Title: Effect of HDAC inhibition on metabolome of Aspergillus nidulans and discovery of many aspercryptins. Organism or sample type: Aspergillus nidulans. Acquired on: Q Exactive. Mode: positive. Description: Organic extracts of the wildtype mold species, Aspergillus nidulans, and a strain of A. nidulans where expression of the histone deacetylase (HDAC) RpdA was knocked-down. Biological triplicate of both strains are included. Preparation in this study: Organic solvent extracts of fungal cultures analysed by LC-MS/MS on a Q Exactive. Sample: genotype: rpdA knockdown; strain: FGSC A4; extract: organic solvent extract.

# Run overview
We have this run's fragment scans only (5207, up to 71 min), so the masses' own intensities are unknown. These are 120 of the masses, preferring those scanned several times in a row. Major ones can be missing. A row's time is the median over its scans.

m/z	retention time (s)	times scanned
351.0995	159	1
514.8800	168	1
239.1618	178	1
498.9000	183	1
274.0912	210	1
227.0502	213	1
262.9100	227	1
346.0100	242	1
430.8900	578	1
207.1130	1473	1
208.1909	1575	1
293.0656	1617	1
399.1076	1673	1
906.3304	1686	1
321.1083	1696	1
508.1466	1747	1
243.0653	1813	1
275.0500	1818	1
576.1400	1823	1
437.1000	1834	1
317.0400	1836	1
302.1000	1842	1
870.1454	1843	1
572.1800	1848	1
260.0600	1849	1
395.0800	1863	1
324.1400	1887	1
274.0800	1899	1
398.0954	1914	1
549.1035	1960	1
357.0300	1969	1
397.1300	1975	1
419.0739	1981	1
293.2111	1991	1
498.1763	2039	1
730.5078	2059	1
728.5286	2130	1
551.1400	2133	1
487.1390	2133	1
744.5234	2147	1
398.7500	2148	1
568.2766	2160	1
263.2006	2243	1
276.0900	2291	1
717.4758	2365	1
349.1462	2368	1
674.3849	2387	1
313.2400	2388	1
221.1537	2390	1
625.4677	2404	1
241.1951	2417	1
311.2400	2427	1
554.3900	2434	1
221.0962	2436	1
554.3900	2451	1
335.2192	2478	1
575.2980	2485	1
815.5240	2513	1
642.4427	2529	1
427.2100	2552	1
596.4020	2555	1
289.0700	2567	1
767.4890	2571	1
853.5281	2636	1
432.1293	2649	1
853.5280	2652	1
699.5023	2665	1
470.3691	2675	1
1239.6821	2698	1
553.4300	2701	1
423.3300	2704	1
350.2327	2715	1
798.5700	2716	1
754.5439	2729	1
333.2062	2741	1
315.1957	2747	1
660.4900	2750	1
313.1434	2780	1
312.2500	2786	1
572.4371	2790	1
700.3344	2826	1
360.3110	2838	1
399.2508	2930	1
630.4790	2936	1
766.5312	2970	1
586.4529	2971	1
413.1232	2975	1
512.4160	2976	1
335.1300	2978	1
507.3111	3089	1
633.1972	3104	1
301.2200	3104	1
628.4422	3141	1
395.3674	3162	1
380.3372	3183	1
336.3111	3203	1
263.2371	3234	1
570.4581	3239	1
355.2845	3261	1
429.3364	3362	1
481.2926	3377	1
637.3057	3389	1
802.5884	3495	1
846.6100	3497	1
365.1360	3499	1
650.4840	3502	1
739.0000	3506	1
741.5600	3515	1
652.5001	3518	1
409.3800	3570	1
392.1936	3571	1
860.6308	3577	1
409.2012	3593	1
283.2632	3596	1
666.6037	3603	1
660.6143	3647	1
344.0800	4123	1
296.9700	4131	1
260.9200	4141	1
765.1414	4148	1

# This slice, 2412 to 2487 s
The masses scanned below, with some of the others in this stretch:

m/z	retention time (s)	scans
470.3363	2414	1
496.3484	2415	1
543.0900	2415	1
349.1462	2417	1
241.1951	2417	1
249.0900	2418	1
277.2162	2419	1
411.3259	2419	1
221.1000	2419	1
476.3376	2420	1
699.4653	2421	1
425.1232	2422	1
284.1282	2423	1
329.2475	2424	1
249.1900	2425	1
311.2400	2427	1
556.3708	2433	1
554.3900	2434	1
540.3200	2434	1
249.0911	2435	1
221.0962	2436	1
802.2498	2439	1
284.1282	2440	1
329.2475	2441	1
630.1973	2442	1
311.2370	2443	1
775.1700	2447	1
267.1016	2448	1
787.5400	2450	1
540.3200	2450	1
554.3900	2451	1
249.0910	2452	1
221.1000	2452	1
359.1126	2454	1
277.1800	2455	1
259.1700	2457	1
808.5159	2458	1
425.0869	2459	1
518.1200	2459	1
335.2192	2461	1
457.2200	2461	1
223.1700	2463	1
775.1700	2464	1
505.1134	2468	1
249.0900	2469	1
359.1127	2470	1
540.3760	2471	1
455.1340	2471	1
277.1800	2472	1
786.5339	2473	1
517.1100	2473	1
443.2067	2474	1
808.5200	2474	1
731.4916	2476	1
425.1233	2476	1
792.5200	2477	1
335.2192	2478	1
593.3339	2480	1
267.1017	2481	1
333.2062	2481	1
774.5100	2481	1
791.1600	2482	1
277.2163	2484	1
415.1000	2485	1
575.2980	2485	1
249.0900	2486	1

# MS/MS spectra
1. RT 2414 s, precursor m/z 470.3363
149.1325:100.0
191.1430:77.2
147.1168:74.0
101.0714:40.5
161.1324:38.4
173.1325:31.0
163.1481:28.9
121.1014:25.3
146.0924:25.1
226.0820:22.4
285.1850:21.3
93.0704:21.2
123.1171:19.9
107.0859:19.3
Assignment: Low-mass fragments fit 173.1325 C13H17+, 163.1481 C12H19+, 161.1324 C12H17+, 149.1325 C11H17+, 147.1168 C11H15+, 146.0924 C5H12N3O2+, 123.1171 C9H15+, 121.1014 C9H13+, 107.0859 C8H11+, 101.0714 C4H9N2O+, 93.0704 C7H9+. No confident formula. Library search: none.

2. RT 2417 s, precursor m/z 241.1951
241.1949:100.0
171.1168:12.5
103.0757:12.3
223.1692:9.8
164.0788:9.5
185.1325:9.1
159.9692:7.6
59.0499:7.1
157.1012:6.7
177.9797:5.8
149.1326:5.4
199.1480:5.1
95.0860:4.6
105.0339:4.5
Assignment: Composition C18H25+; not identified further. Confidence 0.93.
Assigned peaks: 241.1949: C18H25+ (precursor) | 199.1480: C15H19+ (loss of C3H6) | 185.1325: C14H17+ (loss of C4H8) | 171.1168: C13H15+ (loss of C5H10) | 157.1012: C12H13+ (loss of C6H12) | 149.1326: C11H17+ (loss of C7H8) | 95.0860: C7H11+

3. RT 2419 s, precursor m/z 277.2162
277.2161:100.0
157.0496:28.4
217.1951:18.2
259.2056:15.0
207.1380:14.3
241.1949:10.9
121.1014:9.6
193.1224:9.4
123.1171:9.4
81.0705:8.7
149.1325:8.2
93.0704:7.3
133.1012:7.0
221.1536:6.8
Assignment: Composition C18H29O2+; not identified further. Confidence 1.00.
Assigned peaks: 277.2161: C18H29O2+ (precursor) | 259.2056: C18H27O+ (loss of H2O) | 241.1949: C18H25+ (loss of 2 H2O) | 221.1536: C14H21O2+ (loss of C4H8) | 217.1951: C16H25+ (loss of C2H4O2) | 207.1380: C13H19O2+ (loss of C5H10) | 193.1224: C12H17O2+ (loss of C6H12) | 149.1325: C11H17+ | 133.1012: C10H13+ | 123.1171: C9H15+ | 121.1014: C9H13+ | 93.0704: C7H9+ | 81.0705: C6H9+

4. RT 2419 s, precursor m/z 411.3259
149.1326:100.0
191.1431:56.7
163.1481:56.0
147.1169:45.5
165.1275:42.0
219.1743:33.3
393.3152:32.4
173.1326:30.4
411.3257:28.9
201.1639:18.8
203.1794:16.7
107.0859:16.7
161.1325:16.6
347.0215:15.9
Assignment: Composition C28H43O2+; not identified further. Confidence 1.00.
Assigned peaks: 411.3257: C28H43O2+ (precursor) | 393.3152: C28H41O+ (loss of H2O) | 219.1743: C15H23O+ | 203.1794: C15H23+ | 201.1639: C15H21+ | 191.1431: C13H19O+ | 173.1326: C13H17+ | 165.1275: C11H17O+ | 163.1481: C12H19+ | 161.1325: C12H17+ | 149.1326: C11H17+ | 147.1169: C11H15+ | 107.0859: C8H11+

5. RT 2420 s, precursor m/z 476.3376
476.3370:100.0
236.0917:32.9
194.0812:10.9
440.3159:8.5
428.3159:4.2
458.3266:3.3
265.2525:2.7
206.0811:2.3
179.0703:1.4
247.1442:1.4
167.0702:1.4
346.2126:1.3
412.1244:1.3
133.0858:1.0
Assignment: Ion formula probably C28H46NO5+. Confidence 0.81.
Assigned peaks: 476.3370: C28H46NO5+ (precursor) | 458.3266: C28H44NO4+ (loss of H2O) | 440.3159: C28H42NO3+ (loss of 2 H2O) | 428.3159: C27H42NO3+ (loss of CH4O2) | 265.2525: C18H33O+ | 236.0917: C12H14NO4+ | 206.0811: C11H12NO3+ | 194.0812: C10H12NO3+ | 179.0703: C10H11O3+ | 167.0702: C9H11O3+

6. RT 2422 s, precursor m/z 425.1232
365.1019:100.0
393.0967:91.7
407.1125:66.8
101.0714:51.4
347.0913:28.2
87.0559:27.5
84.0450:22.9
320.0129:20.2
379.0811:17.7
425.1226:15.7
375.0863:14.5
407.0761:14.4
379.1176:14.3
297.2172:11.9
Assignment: Composition C23H21O8+; not identified further. Confidence 0.96.
Assigned peaks: 425.1226: C23H21O8+ (precursor) | 407.1125: C23H19O7+ (loss of H2O) | 393.0967: C22H17O7+ (loss of CH4O) | 379.1176: C22H19O6+ (loss of CH2O2) | 379.0811: C21H15O7+ (loss of C2H6O) | 375.0863: C22H15O6+ | 365.1019: C21H17O6+ (loss of C2H4O2) | 347.0913: C21H15O5+ (loss of C2H6O3)

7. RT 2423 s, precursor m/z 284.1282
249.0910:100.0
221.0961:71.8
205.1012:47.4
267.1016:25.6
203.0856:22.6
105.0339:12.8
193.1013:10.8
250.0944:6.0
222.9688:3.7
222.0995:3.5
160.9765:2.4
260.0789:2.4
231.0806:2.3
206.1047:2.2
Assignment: Composition C17H18NO3+; not identified further. Confidence 1.00.
Assigned peaks: 267.1016: C17H15O3+ (loss of NH3) | 249.0910: C17H13O2+ (loss of H2O + NH3) | 221.0961: C16H13O+ (loss of CH5NO2) | 205.1012: C16H13+ (loss of CH5NO3) | 203.0856: C16H11+ | 193.1013: C15H13+ (loss of C2H5NO3) | 105.0339: C7H5O+

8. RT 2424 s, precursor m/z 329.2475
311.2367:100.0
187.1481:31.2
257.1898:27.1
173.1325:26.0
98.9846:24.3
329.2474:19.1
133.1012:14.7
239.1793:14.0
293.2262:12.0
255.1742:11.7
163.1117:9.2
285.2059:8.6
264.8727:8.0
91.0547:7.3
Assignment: Composition C22H33O2+; not identified further. Confidence 0.99.
Assigned peaks: 329.2474: C22H33O2+ (precursor) | 311.2367: C22H31O+ (loss of H2O) | 293.2262: C22H29+ (loss of 2 H2O) | 257.1898: C18H25O+ (loss of C4H8O) | 255.1742: C18H23O+ (loss of C4H10O) | 239.1793: C18H23+ (loss of C4H10O2) | 187.1481: C14H19+ | 173.1325: C13H17+ | 163.1117: C11H15O+ | 133.1012: C10H13+ | 91.0547: C7H7+

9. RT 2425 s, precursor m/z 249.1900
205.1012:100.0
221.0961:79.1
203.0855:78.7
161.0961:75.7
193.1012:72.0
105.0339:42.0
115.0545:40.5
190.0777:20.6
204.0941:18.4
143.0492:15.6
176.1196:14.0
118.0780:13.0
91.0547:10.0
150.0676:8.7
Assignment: No confident formula. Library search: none.

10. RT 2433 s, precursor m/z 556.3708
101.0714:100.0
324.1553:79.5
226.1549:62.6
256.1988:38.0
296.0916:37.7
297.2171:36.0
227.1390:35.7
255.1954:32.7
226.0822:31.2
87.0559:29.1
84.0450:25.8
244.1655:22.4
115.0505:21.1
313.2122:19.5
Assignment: C27H50N5O7+; most likely C27H49N5O7 as [M+H]+. No structure assigned. Confidence 0.88. Class: Carboxylic acids and derivatives.
Assigned peaks: 324.1553: C15H22N3O5+ | 313.2122: C16H29N2O4+ | 297.2171: C16H29N2O3+ | 255.1954: C15H27O3+ | 244.1655: C11H22N3O3+ | 227.1390: C11H19N2O3+ | 226.1549: C11H20N3O2+ | 226.0822: C9H12N3O4+ | 115.0505: C4H7N2O2+ | 101.0714: C4H9N2O+ | 87.0559: C3H7N2O+ | 84.0450: C4H6NO+
Chance of each structure for C27H49N5O7 [M+H]+: 0.46 CCCCCCCCCC(O)CC(=O)NC(CC(N)=O)C(=O)NC(CCC(N)=O)C(=O)NC(C=O)CC(C)C | 0.07 CC(C)CC(C=O)NC(=O)C(CCC(N)=O)NC(=O)C(CC(N)=O)NC(=O)CCCCCCCCCCCO | 0.05 CCCCCCCCCCC(O)C(=O)NC(CC(N)=O)C(=O)NC(CCC(N)=O)C(=O)NC(C=O)CC(C)C | 0.42 not listed

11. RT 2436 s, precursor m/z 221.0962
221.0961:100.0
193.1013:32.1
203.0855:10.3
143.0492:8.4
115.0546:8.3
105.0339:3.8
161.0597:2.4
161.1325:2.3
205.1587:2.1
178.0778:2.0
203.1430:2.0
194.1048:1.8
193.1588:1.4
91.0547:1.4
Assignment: Composition C16H13O+; not identified further. Confidence 1.00.
Assigned peaks: 221.0961: C16H13O+ (precursor) | 203.0855: C16H11+ (loss of H2O) | 193.1013: C15H13+ (loss of CO) | 143.0492: C10H7O+ (loss of C6H6) | 115.0546: C9H7+ | 105.0339: C7H5O+ | 91.0547: C7H7+

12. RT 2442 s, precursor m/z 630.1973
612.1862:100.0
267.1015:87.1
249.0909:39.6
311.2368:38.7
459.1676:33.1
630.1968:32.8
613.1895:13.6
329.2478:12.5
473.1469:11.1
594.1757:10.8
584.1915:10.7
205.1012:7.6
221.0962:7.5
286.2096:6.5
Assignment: Precursor loses H2O to 612.1862, 2 H2O to 594.1757, CH2O2 to 584.1915. Tentative formulas, best first: C34H32NO11+ 0.84. If right, neutral C34H31NO11, [M+H]+. Assuming C34H32NO11+: fragments: 612.1862 C34H30NO10+, 594.1757 C34H28NO9+, 584.1915 C33H30NO9+, 473.1469 C24H25O10+, 459.1676 C24H27O9+, 267.1015 C17H15O3+, 249.0909 C17H13O2+, 221.0962 C16H13O+, 205.1012 C16H13+. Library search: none.

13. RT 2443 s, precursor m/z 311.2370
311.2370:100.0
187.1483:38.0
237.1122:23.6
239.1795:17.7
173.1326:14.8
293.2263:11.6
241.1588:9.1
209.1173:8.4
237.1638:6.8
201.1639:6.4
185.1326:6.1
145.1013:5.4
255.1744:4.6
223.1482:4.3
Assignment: Composition C22H31O+; not identified further. Confidence 1.00.
Assigned peaks: 311.2370: C22H31O+ (precursor) | 293.2263: C22H29+ (loss of H2O) | 255.1744: C18H23O+ (loss of C4H8) | 241.1588: C17H21O+ (loss of C5H10) | 239.1795: C18H23+ (loss of C4H8O) | 237.1638: C18H21+ (loss of C4H10O) | 223.1482: C17H19+ (loss of C5H12O) | 201.1639: C15H21+ | 187.1483: C14H19+ | 185.1326: C14H17+ | 173.1326: C13H17+ | 145.1013: C11H13+

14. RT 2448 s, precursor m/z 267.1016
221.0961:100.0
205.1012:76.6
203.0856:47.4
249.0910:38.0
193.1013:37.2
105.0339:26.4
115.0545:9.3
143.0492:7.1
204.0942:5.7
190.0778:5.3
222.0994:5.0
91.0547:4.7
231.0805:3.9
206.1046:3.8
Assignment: Composition C17H15O3+; not identified further. Confidence 1.00.
Assigned peaks: 249.0910: C17H13O2+ (loss of H2O) | 221.0961: C16H13O+ (loss of CH2O2) | 205.1012: C16H13+ (loss of CH2O3) | 203.0856: C16H11+ (loss of CH2O2 + H2O) | 193.1013: C15H13+ (loss of C2H2O3) | 143.0492: C10H7O+ | 115.0545: C9H7+ | 105.0339: C7H5O+ | 91.0547: C7H7+

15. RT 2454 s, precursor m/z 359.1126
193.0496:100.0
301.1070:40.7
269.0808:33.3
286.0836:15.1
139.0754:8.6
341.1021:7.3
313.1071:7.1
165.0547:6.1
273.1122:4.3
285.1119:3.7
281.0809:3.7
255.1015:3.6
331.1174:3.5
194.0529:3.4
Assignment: C19H19O7+; most likely C19H18O7 as [M+H]+. No structure assigned. Confidence 0.85.
Assigned peaks: 341.1021: C19H17O6+ (loss of H2O) | 313.1071: C18H17O5+ (loss of CH2O2) | 301.1070: C17H17O5+ (loss of C2H2O2) | 286.0836: C16H14O5+• | 273.1122: C16H17O4+ (loss of C3H2O3) | 269.0808: C16H13O4+ (loss of C3H6O3) | 193.0496: C10H9O4+ | 165.0547: C9H9O3+ | 139.0754: C8H11O2+

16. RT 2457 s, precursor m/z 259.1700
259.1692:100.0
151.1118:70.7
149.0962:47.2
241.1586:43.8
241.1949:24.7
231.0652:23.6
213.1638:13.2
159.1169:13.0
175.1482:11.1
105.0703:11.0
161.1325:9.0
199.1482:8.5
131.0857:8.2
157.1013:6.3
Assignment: Composition C17H23O2+; not identified further. Confidence 1.00.
Assigned peaks: 259.1692: C17H23O2+ (precursor) | 241.1586: C17H21O+ (loss of H2O) | 213.1638: C16H21+ (loss of CH2O2) | 199.1482: C15H19+ (loss of C2H4O2) | 175.1482: C13H19+ (loss of C4H4O2) | 161.1325: C12H17+ (loss of C5H6O2) | 159.1169: C12H15+ | 157.1013: C12H13+ | 151.1118: C10H15O+ | 149.0962: C10H13O+ | 131.0857: C10H11+ | 105.0703: C8H9+

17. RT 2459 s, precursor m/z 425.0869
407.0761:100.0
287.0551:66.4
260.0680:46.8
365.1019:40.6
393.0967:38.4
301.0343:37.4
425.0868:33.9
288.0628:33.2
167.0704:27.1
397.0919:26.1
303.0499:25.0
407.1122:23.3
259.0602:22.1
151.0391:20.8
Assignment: Composition C22H17O9+; not identified further. Confidence 0.97.
Assigned peaks: 425.0868: C22H17O9+ (precursor) | 407.0761: C22H15O8+ (loss of H2O) | 397.0919: C21H17O8+ (loss of CO) | 303.0499: C15H11O7+ | 301.0343: C15H9O7+ | 288.0628: C15H12O6+• | 287.0551: C15H11O6+ | 260.0680: C14H12O5+• | 259.0602: C14H11O5+ | 151.0391: C8H7O3+

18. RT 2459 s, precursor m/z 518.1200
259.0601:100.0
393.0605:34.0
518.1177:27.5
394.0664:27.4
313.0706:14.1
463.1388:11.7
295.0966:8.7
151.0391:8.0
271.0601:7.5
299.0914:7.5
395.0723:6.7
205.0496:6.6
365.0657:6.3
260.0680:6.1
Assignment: Tentative formulas, best first: C26H20N3O9+ 0.10. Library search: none.

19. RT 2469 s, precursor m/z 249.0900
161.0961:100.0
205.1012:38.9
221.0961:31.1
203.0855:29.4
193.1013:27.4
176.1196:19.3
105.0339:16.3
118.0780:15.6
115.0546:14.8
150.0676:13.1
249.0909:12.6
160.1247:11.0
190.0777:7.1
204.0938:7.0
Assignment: Composition C17H13O2+; not identified further.

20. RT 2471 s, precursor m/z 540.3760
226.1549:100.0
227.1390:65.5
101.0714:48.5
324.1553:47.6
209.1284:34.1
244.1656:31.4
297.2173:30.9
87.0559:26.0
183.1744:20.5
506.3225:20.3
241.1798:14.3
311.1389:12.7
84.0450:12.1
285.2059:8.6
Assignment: [M+H]+ of C27H49N5O6; a weak lead is CCCCCCCCCCCC(=O)NC(CC(N)=O)C(=O)NC(CCC(N)=O)C(=O)NC(C=O)CC(C)C or something close to it. Confidence 0.57.
Assigned peaks: 324.1553: C15H22N3O5+ | 311.1389: C15H21NO6+• | 297.2173: C16H29N2O3+ | 285.2059: C16H29O4+ | 244.1656: C11H22N3O3+ | 241.1798: C14H25O3+ | 227.1390: C11H19N2O3+ | 226.1549: C11H20N3O2+ | 209.1284: C11H17N2O2+ | 183.1744: C12H23O+ | 101.0714: C4H9N2O+ | 87.0559: C3H7N2O+ | 84.0450: C4H6NO+

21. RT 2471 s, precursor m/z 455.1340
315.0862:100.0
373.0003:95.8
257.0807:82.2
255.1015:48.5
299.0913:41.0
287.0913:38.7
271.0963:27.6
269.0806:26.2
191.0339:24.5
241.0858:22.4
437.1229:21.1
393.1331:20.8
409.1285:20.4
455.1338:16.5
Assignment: Ion formula probably C24H23O9+. A better scan would help confirm this. Confidence 0.86.
Assigned peaks: 455.1338: C24H23O9+ (precursor) | 437.1229: C24H21O8+ (loss of H2O) | 409.1285: C23H21O7+ (loss of CH2O2) | 393.1331: C23H21O6+ (loss of CH2O3) | 315.0862: C17H15O6+ | 299.0913: C17H15O5+ | 287.0913: C16H15O5+ | 271.0963: C16H15O4+ | 269.0806: C16H13O4+ | 257.0807: C15H13O4+ | 255.1015: C16H15O3+ | 241.0858: C15H13O3+ | 191.0339: C10H7O4+

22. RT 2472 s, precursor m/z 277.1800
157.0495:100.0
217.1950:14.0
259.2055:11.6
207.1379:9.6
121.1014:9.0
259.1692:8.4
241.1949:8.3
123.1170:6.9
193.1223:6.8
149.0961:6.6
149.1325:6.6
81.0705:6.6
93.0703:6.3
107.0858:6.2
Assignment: Composition C17H25O3+; not identified further. Much of the strong signal is not assigned to this ion.

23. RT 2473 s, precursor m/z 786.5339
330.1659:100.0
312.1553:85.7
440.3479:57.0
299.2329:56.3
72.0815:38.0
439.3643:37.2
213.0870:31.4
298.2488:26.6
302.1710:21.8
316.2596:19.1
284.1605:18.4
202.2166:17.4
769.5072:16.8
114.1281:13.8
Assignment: Precursor loses NH3 to 769.5072. Low-mass fragments fit 114.1281 C7H16N+, 72.0815 C4H10N+. No confident formula. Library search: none.

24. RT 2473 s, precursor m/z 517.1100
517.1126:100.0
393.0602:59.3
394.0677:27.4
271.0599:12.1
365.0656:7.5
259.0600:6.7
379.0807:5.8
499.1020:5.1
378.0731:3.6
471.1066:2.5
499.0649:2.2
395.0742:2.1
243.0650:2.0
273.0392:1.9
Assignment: C28H21O10+; most likely C28H20O10 as [M+H]+. No structure assigned. A better scan would help confirm this. Confidence 0.74.
Assigned peaks: 517.1126: C28H21O10+ (precursor) | 499.1020: C28H19O9+ (loss of H2O) | 471.1066: C27H19O8+ (loss of CH2O2) | 394.0677: C21H14O8+• | 393.0602: C21H13O8+ | 379.0807: C21H15O7+ | 365.0656: C20H13O7+ | 271.0599: C15H11O5+ | 259.0600: C14H11O5+

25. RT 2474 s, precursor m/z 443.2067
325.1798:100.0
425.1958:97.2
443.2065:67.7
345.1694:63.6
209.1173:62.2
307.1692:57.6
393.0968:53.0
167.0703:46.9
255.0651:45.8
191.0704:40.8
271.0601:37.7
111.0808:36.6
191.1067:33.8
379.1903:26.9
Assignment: Composition C25H31O7+; not identified further. Confidence 1.00.
Assigned peaks: 443.2065: C25H31O7+ (precursor) | 425.1958: C25H29O6+ (loss of H2O) | 379.1903: C24H27O4+ (loss of CH2O2 + H2O) | 345.1694: C20H25O5+ (loss of C5H6O2) | 325.1798: C21H25O3+ | 307.1692: C21H23O2+ | 271.0601: C15H11O5+ | 255.0651: C15H11O4+ | 209.1173: C12H17O3+ | 191.1067: C12H15O2+ | 191.0704: C11H11O3+ | 167.0703: C9H11O3+ | 111.0808: C7H11O+

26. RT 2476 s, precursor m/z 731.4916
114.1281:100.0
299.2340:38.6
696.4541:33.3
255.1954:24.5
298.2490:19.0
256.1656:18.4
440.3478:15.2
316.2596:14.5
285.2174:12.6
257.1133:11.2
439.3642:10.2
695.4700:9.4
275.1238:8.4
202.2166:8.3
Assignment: Precursor loses H2O + NH3 to 696.4541. Low-mass fragments fit 114.1281 C7H16N+. No confident formula. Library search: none.

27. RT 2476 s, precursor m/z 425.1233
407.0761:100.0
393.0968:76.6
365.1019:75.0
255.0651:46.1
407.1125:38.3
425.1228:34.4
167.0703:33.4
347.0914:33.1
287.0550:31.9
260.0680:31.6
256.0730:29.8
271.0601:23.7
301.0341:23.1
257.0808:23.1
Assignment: C23H21O8+; most likely C23H20O8 as [M+H]+. No structure assigned. Confidence 0.84.
Assigned peaks: 425.1228: C23H21O8+ (precursor) | 407.1125: C23H19O7+ (loss of H2O) | 393.0968: C22H17O7+ (loss of CH4O) | 365.1019: C21H17O6+ (loss of C2H4O2) | 347.0914: C21H15O5+ (loss of C2H6O3) | 301.0341: C15H9O7+ | 287.0550: C15H11O6+ | 271.0601: C15H11O5+ | 260.0680: C14H12O5+• | 257.0808: C15H13O4+ | 256.0730: C15H12O4+• | 255.0651: C15H11O4+ | 167.0703: C9H11O3+

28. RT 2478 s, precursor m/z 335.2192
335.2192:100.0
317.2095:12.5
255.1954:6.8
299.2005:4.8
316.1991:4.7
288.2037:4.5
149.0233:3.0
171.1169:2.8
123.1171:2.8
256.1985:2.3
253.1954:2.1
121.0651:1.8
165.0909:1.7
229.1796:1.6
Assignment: Ion formula probably C18H32NaO4+. Confidence 0.63.
Assigned peaks: 335.2192: C18H32NaO4+ (precursor) | 317.2095: C18H30NaO3+ (loss of H2O) | 255.1954: C15H27O3+ (loss of C3H5NaO) | 229.1796: C13H25O3+ | 171.1169: C13H15+ | 165.0909: C10H13O2+ | 123.1171: C9H15+ | 121.0651: C8H9O+

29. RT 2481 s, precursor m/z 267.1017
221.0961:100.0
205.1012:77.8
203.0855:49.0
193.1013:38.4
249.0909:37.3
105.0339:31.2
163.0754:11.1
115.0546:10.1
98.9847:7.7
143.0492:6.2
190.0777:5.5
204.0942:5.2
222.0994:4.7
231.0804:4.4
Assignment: Composition C17H15O3+; not identified further. Confidence 1.00.
Assigned peaks: 249.0909: C17H13O2+ (loss of H2O) | 231.0804: C17H11O+ (loss of 2 H2O) | 221.0961: C16H13O+ (loss of CH2O2) | 205.1012: C16H13+ (loss of CH2O3) | 203.0855: C16H11+ (loss of CH2O2 + H2O) | 193.1013: C15H13+ (loss of C2H2O3) | 163.0754: C10H11O2+ | 143.0492: C10H7O+ | 115.0546: C9H7+ | 105.0339: C7H5O+

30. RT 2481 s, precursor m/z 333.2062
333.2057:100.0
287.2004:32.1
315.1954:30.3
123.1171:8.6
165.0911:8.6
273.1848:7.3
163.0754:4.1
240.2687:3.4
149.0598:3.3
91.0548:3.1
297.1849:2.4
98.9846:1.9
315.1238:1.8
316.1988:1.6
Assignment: C20H29O4+; most likely C20H28O4 as [M+H]+. No structure assigned. Confidence 1.00.
Assigned peaks: 333.2057: C20H29O4+ (precursor) | 315.1954: C20H27O3+ (loss of H2O) | 297.1849: C20H25O2+ (loss of 2 H2O) | 287.2004: C19H27O2+ (loss of CH2O2) | 273.1848: C18H25O2+ (loss of C2H4O2) | 165.0911: C10H13O2+ | 163.0754: C10H11O2+ | 149.0598: C9H9O2+ | 123.1171: C9H15+ | 91.0548: C7H7+
Chance of each structure for C20H28O4 [M+H]+: 0.16 Marrubiin, CC1CC2OC(=O)C3(C)CCCC(C)(C23)C1(O)CCc1ccoc1 | 0.08 CC1=C(CCC2=CC(=O)OC2O)C2(C)CCCC(C)(C)C2CC1=O | 0.04 CC1C(=O)OC2OC(=O)C3CCC(C4(C)CCCC(C)(C)C4)=C1C23 | 0.72 not listed

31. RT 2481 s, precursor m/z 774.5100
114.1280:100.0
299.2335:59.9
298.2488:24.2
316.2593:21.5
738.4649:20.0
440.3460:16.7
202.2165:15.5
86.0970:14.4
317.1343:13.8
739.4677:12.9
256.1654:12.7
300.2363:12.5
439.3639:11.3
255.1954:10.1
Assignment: Low-mass fragments fit 114.1280 C7H16N+, 86.0970 C5H12N+. No confident formula. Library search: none.

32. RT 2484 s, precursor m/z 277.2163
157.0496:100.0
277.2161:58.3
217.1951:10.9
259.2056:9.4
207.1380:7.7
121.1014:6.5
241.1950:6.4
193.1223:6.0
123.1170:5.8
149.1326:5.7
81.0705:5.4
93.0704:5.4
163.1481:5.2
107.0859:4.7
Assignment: Composition C18H29O2+; not identified further. Much of the strong signal is not assigned to this ion.

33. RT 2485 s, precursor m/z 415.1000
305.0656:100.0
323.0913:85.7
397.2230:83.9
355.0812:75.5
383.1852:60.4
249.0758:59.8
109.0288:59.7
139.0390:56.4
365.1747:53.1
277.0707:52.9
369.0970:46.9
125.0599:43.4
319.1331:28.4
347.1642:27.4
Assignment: C21H19O9+; most likely C21H18O9 as [M+H]+. No structure assigned. Confidence 0.93.
Assigned peaks: 369.0970: C20H17O7+ (loss of CH2O2) | 355.0812: C19H15O7+ (loss of C2H4O2) | 323.0913: C19H15O5+ (loss of C2H4O4) | 305.0656: C15H13O7+ | 277.0707: C14H13O6+ | 249.0758: C13H13O5+ | 139.0390: C7H7O3+ | 125.0599: C7H9O2+ | 109.0288: C6H5O2+

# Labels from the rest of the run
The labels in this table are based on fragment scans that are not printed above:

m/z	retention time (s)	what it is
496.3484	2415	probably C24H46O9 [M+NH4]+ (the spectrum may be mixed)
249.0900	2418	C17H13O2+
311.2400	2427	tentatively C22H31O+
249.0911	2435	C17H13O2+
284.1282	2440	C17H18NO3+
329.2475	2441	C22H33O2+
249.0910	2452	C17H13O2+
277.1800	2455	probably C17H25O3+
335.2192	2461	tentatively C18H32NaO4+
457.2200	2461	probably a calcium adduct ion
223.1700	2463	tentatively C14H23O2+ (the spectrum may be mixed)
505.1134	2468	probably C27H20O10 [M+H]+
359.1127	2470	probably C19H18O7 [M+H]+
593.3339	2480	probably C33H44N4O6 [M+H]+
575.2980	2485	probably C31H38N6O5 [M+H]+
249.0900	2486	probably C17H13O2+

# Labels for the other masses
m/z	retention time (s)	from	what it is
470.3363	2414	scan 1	unlabelled
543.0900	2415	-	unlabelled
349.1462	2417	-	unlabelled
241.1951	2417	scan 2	C18H25+
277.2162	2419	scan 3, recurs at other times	C18H29O2+ (perhaps background, or a peak's tail)
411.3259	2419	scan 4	C28H43O2+
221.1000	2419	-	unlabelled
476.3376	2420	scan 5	tentatively C28H46NO5+
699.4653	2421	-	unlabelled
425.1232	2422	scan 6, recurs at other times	C23H21O8+ (perhaps background, or a peak's tail)
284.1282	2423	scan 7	C17H18NO3+
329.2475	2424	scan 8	C22H33O2+
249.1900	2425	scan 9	unlabelled
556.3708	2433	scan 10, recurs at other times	probably C27H49N5O7 [M+H]+ (perhaps background, or a peak's tail)
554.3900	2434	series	probably a PEG-type polymer or detergent, one of a series 44.026 Da apart in neutral mass
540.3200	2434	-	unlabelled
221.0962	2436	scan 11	C16H13O+
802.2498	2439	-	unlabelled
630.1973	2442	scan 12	unlabelled
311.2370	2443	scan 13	C22H31O+
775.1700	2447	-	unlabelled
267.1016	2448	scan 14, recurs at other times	C17H15O3+ (perhaps background, or a peak's tail)
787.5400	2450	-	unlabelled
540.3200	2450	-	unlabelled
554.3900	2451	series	probably a PEG-type polymer or detergent, one of a series 44.026 Da apart in neutral mass
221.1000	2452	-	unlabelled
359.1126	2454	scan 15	probably C19H18O7 [M+H]+
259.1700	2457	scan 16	C17H23O2+
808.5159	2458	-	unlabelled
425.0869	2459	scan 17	C22H17O9+
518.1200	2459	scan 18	unlabelled
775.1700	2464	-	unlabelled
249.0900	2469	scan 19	probably C17H13O2+
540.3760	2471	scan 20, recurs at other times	tentatively CCCCCCCCCCCC(=O)NC(CC(N)=O)C(=O)NC(CCC(N)=O)C(=O)NC(C=O)CC(C)C or an isomer, C27H49N5O6 [M+H]+ (perhaps background, or a peak's tail)
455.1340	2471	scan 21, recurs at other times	tentatively C24H23O9+ (perhaps background, or a peak's tail)
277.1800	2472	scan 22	probably C17H25O3+ (the spectrum may be mixed)
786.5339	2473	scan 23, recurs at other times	unlabelled (perhaps background, or a peak's tail)
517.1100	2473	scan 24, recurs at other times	probably C28H20O10 [M+H]+ (perhaps background, or a peak's tail)
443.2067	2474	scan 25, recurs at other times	C25H31O7+ (perhaps background, or a peak's tail)
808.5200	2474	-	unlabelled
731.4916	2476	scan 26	unlabelled
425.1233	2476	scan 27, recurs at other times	probably C23H20O8 [M+H]+ (perhaps background, or a peak's tail)
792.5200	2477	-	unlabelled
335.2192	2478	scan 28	tentatively C18H32NaO4+
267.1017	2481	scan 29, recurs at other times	C17H15O3+ (perhaps background, or a peak's tail)
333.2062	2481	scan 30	probably C20H28O4 [M+H]+
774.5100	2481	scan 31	unlabelled
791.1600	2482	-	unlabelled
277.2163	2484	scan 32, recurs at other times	probably C18H29O2+ (the spectrum may be mixed) (perhaps background, or a peak's tail)
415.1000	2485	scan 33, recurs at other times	probably C21H18O9 [M+H]+ (perhaps background, or a peak's tail)